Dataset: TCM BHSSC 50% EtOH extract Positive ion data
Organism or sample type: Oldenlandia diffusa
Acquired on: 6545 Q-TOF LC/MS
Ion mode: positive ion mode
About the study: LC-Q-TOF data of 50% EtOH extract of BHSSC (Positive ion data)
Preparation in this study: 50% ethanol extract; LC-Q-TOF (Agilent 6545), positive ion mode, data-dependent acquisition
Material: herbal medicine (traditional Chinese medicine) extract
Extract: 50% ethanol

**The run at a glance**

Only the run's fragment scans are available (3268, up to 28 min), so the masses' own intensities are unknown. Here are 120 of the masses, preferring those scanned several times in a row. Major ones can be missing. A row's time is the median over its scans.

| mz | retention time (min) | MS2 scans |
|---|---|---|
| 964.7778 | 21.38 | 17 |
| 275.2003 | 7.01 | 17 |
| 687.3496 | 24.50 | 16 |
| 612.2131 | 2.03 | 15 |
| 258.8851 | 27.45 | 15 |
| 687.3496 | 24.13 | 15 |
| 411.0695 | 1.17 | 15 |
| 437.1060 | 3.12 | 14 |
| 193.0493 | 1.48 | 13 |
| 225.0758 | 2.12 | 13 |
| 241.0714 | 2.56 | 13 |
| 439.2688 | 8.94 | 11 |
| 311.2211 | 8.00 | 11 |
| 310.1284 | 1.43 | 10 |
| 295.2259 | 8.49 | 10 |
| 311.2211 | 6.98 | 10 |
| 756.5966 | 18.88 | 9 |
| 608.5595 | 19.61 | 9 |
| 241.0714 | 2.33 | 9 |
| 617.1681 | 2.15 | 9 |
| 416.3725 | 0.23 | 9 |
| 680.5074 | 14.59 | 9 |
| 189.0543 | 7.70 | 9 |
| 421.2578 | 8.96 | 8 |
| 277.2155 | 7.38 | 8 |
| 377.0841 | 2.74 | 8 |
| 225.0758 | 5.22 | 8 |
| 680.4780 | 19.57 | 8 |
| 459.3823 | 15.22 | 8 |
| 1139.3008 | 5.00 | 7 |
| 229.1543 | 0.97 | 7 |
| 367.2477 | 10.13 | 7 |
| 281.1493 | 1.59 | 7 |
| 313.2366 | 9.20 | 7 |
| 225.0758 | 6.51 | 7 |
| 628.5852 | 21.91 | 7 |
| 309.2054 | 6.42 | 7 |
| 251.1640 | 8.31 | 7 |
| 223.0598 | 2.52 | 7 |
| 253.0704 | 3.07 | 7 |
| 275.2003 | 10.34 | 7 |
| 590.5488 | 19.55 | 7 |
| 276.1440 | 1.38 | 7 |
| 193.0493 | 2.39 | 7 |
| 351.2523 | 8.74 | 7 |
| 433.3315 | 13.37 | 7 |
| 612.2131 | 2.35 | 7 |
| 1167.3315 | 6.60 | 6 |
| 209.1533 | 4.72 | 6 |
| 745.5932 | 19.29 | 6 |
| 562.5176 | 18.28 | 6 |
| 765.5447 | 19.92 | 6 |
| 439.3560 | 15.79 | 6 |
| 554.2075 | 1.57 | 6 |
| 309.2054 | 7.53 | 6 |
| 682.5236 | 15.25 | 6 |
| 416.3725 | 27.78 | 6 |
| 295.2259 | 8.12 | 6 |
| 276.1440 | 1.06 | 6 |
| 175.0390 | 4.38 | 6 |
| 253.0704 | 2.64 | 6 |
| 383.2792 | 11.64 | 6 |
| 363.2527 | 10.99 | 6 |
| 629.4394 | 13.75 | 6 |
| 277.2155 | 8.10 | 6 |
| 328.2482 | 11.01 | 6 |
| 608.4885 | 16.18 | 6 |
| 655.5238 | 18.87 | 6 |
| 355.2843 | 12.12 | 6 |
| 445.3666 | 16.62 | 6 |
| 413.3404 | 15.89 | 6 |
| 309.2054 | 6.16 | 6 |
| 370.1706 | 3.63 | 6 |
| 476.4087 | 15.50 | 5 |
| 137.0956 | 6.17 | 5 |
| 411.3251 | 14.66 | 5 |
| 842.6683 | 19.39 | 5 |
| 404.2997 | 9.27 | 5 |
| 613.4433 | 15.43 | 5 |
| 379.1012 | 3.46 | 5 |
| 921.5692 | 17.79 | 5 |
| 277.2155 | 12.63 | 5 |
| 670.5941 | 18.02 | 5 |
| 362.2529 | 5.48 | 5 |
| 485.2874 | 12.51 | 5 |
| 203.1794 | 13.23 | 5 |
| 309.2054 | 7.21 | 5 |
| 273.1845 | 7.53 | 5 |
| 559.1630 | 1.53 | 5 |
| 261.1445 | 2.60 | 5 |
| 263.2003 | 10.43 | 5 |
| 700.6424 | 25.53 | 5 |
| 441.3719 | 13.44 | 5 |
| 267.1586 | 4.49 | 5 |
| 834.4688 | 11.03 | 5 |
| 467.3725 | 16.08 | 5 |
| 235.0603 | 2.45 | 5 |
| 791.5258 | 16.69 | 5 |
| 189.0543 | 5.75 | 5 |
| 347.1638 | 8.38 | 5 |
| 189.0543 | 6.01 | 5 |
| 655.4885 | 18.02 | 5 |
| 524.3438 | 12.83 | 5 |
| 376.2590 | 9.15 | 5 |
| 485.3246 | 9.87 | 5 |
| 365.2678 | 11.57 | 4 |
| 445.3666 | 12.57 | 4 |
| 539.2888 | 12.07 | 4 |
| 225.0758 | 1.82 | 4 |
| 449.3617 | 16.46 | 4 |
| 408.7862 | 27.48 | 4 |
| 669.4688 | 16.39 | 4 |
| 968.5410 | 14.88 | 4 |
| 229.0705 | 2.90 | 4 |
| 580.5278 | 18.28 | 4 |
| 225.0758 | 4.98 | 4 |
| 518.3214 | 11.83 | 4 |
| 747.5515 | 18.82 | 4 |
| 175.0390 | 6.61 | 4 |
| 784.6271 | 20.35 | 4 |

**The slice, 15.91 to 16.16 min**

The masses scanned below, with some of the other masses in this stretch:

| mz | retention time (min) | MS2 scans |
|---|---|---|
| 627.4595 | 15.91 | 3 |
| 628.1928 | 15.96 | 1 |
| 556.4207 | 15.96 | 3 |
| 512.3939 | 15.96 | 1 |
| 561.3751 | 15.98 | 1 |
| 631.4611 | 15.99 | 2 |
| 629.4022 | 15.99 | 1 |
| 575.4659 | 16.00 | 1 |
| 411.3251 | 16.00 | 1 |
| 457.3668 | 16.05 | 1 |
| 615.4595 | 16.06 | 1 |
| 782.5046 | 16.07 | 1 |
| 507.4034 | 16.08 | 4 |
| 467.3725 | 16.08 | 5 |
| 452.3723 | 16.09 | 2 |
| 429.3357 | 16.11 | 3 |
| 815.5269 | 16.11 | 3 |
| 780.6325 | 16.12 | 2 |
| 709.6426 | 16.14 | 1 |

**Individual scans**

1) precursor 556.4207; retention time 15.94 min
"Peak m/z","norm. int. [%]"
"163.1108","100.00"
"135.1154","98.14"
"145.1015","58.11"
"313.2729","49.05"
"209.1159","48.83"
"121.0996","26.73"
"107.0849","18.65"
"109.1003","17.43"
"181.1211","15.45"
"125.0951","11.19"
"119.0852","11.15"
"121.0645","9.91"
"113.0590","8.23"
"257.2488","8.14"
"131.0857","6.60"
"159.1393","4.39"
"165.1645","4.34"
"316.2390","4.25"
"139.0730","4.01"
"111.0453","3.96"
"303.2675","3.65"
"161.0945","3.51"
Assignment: Fragments with one fitting formula: 163.1108 C11H15O+, 125.0951 C8H13O+, 121.0645 C8H9O+, 119.0852 C9H11+, 113.0590 C6H9O2+, 109.1003 C8H13+, 107.0849 C8H11+.

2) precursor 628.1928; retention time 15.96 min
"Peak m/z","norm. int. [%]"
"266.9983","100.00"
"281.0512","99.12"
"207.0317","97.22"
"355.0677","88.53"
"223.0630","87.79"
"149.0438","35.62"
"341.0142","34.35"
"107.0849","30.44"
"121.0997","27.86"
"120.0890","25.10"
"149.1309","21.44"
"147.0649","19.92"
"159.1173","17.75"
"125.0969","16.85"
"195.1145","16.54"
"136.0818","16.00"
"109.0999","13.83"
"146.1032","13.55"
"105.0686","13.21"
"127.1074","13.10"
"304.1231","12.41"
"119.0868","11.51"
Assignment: Fragments with one fitting formula: 149.0438 C5H9O5+, 107.0849 C8H11+.

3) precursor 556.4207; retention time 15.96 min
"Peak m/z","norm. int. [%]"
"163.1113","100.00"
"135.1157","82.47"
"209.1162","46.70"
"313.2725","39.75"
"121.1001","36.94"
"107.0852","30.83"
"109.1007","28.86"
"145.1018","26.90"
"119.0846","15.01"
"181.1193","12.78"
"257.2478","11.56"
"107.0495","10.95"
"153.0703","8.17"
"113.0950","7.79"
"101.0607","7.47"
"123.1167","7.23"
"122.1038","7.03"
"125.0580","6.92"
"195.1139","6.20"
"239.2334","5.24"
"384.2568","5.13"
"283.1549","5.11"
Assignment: Fragments with one fitting formula: 163.1113 C11H15O+, 135.1157 C10H15+, 123.1167 C9H15+, 119.0846 C9H11+, 109.1007 C8H13+, 107.0852 C8H11+.

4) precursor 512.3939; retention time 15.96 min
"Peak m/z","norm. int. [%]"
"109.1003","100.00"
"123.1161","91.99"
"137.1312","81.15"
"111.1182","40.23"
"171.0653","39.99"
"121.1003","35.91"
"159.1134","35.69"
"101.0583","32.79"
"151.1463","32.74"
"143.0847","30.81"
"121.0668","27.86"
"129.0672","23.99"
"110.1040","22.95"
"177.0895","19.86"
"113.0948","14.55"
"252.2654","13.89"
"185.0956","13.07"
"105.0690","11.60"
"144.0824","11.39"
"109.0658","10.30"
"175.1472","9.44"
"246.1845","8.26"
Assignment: Ion formula probably C29H54NO6+. (p = 0.79).
Peaks:
  101.0583 C5H9O2+
  105.0690 C8H9+
  109.1003 C8H13+
  113.0948 C7H13O+
  123.1161 C9H15+
  137.1312 C10H17+
  143.0847 C11H11+
  171.0653 C8H11O4+
  175.1472 C13H19+
  177.0895 C11H13O2+
  185.0956 C13H13O+
  246.1845 C16H24NO+

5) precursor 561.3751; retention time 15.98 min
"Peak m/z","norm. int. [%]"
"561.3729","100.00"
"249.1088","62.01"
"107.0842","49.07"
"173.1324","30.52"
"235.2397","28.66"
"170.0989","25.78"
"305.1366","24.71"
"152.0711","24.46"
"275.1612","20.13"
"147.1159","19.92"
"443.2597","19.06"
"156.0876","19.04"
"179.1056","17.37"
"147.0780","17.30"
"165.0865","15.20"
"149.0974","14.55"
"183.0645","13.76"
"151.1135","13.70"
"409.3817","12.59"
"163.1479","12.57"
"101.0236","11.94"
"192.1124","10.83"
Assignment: Ion formula probably C31H54NaO7+. (p = 0.54).
Peaks:
  101.0236 C4H5O3+
  107.0842 C8H11+
  147.0780 C8H12NaO+
  147.1159 C11H15+
  163.1479 C12H19+
  173.1324 C13H17+
  179.1056 C11H15O2+
  183.0645 C9H11O4+
  249.1088 C12H18NaO4+
  275.1612 C15H24NaO3+
  305.1366 C17H21O5+
  409.3817 C30H49+
  561.3729 C31H54NaO7+ (precursor)

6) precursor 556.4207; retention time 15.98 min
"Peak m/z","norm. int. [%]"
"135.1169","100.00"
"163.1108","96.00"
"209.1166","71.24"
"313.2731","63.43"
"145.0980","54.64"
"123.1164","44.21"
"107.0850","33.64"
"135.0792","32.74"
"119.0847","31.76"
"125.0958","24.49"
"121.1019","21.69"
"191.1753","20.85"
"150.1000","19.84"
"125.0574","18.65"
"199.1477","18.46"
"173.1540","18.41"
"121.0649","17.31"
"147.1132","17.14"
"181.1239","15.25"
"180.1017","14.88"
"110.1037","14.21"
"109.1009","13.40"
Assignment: Fragments with one fitting formula: 163.1108 C11H15O+, 125.0958 C8H13O+, 123.1164 C9H15+, 119.0847 C9H11+, 109.1009 C8H13+, 107.0850 C8H11+.

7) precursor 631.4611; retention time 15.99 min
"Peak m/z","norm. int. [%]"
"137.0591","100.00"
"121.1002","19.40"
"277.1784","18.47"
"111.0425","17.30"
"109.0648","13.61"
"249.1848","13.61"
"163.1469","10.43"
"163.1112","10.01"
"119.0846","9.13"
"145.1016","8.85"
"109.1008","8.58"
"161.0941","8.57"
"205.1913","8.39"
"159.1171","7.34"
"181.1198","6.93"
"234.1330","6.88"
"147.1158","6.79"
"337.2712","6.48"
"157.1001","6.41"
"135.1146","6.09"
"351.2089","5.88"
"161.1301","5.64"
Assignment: Fragments with one fitting formula: 163.1469 C12H19+, 163.1112 C11H15O+, 157.1001 C12H13+, 147.1158 C11H15+, 137.0591 C8H9O2+, 119.0846 C9H11+, 109.1008 C8H13+, 109.0648 C7H9O+.

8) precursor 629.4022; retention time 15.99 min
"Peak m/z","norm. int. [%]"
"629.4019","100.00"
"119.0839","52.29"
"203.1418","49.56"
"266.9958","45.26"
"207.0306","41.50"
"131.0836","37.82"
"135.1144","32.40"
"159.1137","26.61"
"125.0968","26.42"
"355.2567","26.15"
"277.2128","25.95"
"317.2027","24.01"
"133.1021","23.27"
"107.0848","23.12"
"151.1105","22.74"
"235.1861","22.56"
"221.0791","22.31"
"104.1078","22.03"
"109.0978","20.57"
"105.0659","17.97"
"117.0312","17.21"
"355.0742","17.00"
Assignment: Fragments with one fitting formula: 107.0848 C8H11+, 105.0659 C3H9N2O2+.

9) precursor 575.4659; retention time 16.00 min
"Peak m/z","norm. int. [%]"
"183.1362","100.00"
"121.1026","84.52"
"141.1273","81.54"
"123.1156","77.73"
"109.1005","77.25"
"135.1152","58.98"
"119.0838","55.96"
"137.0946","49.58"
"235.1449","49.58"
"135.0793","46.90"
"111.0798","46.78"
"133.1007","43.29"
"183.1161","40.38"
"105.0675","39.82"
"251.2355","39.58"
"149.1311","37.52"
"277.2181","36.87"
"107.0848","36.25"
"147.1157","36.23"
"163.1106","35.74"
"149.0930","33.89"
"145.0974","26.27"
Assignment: Ion formula probably C36H63O5+. (p = 0.54).
Peaks:
  107.0848 C8H11+
  109.1005 C8H13+
  111.0798 C7H11O+
  123.1156 C9H15+
  135.0793 C9H11O+
  135.1152 C10H15+
  137.0946 C9H13O+
  141.1273 C9H17O+
  147.1157 C11H15+
  149.1311 C11H17+
  163.1106 C11H15O+
  183.1161 C14H15+
  183.1362 C11H19O2+
  251.2355 C17H31O+

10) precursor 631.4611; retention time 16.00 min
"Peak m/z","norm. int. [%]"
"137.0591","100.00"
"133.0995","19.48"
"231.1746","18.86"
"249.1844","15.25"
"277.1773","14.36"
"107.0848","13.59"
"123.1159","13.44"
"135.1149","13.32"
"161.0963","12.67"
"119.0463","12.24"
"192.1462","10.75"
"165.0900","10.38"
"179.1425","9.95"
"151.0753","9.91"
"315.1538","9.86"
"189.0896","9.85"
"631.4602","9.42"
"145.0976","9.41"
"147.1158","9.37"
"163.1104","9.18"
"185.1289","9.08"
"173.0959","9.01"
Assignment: Fragments with one fitting formula: 147.1158 C11H15+, 137.0591 C8H9O2+, 123.1159 C9H15+, 107.0848 C8H11+.

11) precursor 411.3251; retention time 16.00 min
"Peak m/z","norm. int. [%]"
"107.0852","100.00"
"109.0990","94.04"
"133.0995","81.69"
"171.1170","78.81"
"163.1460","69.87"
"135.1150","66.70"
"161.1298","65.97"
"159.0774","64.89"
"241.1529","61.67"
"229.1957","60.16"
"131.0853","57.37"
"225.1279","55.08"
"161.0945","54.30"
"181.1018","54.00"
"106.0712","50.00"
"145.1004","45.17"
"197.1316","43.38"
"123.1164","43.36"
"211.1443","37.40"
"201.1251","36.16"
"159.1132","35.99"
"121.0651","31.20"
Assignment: Ion formula probably C28H43O2+. Much of the strong signal is not assigned to this ion.

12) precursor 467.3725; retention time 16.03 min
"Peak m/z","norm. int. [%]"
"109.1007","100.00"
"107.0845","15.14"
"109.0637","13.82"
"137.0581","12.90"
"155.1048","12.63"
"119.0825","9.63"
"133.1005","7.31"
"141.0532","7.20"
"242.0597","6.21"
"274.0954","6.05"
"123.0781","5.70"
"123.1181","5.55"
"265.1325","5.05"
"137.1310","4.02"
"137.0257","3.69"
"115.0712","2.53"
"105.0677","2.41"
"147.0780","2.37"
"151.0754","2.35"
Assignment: Ion formula probably C28H51O5+. (p = 0.75).
Peaks:
  107.0845 C8H11+
  109.0637 C7H9O+
  109.1007 C8H13+
  137.0581 C8H9O2+
  137.1310 C10H17+
  141.0532 C7H9O3+

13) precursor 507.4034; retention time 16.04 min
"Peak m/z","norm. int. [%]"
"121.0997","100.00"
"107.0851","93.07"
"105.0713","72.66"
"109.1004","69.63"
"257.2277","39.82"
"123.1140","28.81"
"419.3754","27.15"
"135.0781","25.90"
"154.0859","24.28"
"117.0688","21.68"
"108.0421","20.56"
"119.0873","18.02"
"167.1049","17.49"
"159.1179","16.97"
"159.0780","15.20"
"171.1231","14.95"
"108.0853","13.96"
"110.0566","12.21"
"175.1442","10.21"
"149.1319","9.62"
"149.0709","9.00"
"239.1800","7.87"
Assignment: Ion formula probably C31H55O5+. A better scan would help confirm this. (p = 0.80).
Peaks:
  107.0851 C8H11+
  109.1004 C8H13+
  117.0688 C9H9+
  149.1319 C11H17+
  167.1049 C10H15O2+

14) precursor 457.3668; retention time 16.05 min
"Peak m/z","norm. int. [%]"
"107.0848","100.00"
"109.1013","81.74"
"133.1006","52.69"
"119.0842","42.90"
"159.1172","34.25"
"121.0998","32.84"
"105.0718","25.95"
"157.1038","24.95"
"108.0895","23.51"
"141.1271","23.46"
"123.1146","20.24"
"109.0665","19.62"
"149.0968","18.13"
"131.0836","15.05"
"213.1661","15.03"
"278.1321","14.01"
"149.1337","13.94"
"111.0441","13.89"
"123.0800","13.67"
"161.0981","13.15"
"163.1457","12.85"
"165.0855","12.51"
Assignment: Composition C30H49O3+; not identified further. (p = 1.00). Likely class: Prenol lipids.
Peaks:
  107.0848 C8H11+
  109.1013 C8H13+
  111.0441 C6H7O2+
  119.0842 C9H11+
  123.0800 C8H11O+
  141.1271 C9H17O+

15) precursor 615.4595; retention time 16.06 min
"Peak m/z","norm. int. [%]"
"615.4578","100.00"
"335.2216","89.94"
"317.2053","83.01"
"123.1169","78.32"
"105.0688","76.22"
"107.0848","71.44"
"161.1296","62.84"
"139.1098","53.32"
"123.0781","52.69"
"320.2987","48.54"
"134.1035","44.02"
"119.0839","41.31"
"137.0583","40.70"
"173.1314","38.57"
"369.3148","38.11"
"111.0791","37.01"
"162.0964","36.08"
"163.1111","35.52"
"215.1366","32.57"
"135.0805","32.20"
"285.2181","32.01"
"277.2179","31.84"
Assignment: Fragments with one fitting formula: 173.1314 C13H17+, 163.1111 C11H15O+, 107.0848 C8H11+, 105.0688 C8H9+.

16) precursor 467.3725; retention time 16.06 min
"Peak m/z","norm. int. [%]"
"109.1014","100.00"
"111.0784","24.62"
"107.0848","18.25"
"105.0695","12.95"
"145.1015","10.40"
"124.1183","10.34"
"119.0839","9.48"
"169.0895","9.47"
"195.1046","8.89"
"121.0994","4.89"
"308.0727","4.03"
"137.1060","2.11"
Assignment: Ion formula probably C28H51O5+. (p = 0.69).
Peaks:
  105.0695 C8H9+
  107.0848 C8H11+
  109.1014 C8H13+

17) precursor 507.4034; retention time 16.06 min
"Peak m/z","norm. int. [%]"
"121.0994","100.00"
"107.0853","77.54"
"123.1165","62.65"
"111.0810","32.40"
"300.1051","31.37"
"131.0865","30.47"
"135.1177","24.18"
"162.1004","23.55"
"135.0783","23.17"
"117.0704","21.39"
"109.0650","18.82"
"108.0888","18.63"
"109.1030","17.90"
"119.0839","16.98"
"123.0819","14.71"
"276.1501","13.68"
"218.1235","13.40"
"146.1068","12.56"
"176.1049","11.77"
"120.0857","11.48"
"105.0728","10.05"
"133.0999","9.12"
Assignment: Ion formula probably C31H55O5+.

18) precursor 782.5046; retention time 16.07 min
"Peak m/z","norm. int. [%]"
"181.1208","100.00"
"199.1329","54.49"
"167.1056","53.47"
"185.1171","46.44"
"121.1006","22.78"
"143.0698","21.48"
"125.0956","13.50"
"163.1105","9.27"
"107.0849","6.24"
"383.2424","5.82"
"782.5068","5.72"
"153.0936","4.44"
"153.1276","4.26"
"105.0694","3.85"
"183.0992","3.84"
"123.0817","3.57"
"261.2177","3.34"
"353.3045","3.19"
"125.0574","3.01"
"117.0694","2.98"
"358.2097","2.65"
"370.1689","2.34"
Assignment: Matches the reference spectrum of Dinactin. Formula C42H68O12, ion [M+NH4]+, structure CCC1CC2CCC(O2)C(C)C(=O)OC(C)CC2CCC(O2)C(C)C(=O)OC(CC)CC2CCC(O2)C(C)C(=O)OC(C)CC2CCC(O2)C(C)C(=O)O1.
Peaks:
  125.0956 C8H13O+
  143.0698 C7H11O3+
  163.1105 C11H15O+
  167.1056 C10H15O2+
  181.1208 C11H17O2+
  185.1171 C10H17O3+
  383.2424 C21H35O6+
  782.5068 C42H72NO12+ (precursor)

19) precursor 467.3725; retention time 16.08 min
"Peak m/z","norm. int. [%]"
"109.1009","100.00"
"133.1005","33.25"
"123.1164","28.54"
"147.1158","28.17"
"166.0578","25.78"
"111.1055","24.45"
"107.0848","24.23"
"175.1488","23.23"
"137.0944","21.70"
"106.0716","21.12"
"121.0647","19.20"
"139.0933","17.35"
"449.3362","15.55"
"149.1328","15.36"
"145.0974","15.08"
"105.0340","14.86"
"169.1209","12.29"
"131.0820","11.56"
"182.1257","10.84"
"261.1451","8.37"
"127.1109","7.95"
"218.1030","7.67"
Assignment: Ion formula probably C28H51O5+. (p = 0.81).
Peaks:
  107.0848 C8H11+
  109.1009 C8H13+
  121.0647 C8H9O+
  123.1164 C9H15+
  127.1109 C8H15O+
  137.0944 C9H13O+
  147.1158 C11H15+
  169.1209 C10H17O2+

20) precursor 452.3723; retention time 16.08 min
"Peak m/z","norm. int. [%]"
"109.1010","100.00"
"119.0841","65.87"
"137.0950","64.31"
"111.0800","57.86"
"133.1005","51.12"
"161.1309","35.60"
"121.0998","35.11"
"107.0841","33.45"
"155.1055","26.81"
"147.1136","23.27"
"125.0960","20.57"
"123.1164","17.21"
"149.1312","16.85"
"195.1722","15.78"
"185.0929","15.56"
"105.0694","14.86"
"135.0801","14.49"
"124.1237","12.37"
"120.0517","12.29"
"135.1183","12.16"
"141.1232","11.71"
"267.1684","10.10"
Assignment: Likely formula C27H46O4 ([M+NH4]+, ion C27H50NO4+). (p = 0.83).
Peaks:
  105.0694 C8H9+
  107.0841 C8H11+
  109.1010 C8H13+
  111.0800 C7H11O+
  119.0841 C9H11+
  123.1164 C9H15+
  125.0960 C8H13O+
  135.0801 C9H11O+
  137.0950 C9H13O+
  149.1312 C11H17+
  155.1055 C9H15O2+
  161.1309 C12H17+

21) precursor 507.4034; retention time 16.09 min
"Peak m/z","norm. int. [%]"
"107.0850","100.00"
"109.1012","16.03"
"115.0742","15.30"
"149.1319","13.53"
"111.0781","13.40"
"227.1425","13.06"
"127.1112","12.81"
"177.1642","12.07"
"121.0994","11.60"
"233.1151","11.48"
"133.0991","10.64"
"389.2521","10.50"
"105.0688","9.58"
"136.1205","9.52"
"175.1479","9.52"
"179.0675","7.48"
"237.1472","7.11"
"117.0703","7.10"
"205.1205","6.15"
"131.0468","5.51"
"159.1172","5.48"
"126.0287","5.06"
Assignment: Ion formula probably C31H55O5+. (p = 0.81).
Peaks:
  105.0688 C8H9+
  107.0850 C8H11+
  109.1012 C8H13+
  115.0742 C6H11O2+
  127.1112 C8H15O+
  149.1319 C11H17+
  175.1479 C13H19+
  205.1205 C13H17O2+
  227.1425 C16H19O+
  233.1151 C14H17O3+
  237.1472 C14H21O3+

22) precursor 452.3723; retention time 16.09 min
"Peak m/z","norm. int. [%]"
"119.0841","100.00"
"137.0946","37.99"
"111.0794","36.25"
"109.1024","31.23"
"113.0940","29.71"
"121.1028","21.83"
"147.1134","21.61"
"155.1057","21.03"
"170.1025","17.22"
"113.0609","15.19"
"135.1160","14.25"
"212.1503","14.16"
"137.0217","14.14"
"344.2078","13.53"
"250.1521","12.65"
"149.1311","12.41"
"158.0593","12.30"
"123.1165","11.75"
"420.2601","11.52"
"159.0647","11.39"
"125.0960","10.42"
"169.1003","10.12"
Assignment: Composition C27H50NO4+; not identified further. (p = 0.97).
Peaks:
  111.0794 C7H11O+
  119.0841 C9H11+
  123.1165 C9H15+
  125.0960 C8H13O+
  135.1160 C10H15+
  137.0217 C7H5O3+
  137.0946 C9H13O+
  149.1311 C11H17+
  155.1057 C9H15O2+
  158.0593 C10H8NO+
  159.0647 C7H11O4+
  169.1003 C13H13+

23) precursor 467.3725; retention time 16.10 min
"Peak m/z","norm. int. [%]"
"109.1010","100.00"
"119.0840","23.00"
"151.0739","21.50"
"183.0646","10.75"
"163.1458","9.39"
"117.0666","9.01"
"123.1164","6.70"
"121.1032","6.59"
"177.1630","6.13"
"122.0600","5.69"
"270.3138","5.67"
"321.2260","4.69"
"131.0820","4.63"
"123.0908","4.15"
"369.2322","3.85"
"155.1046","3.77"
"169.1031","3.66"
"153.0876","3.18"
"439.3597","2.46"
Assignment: Ion formula probably C28H51O5+. (p = 0.68).
Peaks:
  109.1010 C8H13+
  119.0840 C9H11+
  123.1164 C9H15+
  151.0739 C9H11O2+
  177.1630 C13H21+
  183.0646 C9H11O4+

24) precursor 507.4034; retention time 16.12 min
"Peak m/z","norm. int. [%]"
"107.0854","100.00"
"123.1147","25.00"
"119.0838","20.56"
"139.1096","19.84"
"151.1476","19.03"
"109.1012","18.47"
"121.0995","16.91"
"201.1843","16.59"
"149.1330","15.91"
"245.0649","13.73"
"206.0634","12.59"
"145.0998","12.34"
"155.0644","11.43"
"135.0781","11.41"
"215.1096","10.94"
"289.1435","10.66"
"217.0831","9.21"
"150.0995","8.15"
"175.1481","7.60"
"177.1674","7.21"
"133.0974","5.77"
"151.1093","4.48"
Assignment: Ion formula probably C31H55O5+.

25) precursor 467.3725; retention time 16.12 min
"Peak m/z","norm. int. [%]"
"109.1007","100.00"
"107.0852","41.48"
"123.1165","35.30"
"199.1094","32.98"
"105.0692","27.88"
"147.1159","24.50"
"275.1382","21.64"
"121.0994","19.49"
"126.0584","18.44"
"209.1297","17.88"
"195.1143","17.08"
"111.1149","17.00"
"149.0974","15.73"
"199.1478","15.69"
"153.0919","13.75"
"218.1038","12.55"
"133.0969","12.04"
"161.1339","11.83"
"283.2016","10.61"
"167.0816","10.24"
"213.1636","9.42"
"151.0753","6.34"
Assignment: Ion formula probably C28H51O5+. (p = 0.81).
Peaks:
  105.0692 C8H9+
  107.0852 C8H11+
  109.1007 C8H13+
  123.1165 C9H15+
  147.1159 C11H15+
  151.0753 C9H11O2+
  199.1478 C15H19+
  213.1636 C16H21+

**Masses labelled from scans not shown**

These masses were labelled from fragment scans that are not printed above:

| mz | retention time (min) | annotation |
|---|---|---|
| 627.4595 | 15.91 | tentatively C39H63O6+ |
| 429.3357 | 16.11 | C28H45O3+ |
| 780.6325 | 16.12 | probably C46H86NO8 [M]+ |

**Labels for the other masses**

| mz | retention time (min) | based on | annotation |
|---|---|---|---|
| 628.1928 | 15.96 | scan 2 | unlabelled |
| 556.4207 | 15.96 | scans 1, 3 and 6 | unlabelled |
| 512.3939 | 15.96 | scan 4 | tentatively C29H54NO6+ |
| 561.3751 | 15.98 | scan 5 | tentatively C31H54NaO7+ |
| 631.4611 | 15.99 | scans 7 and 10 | unlabelled |
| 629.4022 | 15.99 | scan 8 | unlabelled |
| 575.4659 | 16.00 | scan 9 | tentatively C36H63O5+ |
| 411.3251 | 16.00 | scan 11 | tentatively C28H43O2+ (the spectrum may be mixed) |
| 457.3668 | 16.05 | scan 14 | C30H49O3+ |
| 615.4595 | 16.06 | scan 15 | unlabelled |
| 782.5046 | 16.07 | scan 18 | putatively Dinactin, C42H68O12 [M+NH4]+ |
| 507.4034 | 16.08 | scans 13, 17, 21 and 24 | tentatively C31H55O5+ |
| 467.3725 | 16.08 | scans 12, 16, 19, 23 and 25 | tentatively C28H51O5+ |
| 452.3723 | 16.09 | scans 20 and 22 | probably C27H46O4 [M+NH4]+ |
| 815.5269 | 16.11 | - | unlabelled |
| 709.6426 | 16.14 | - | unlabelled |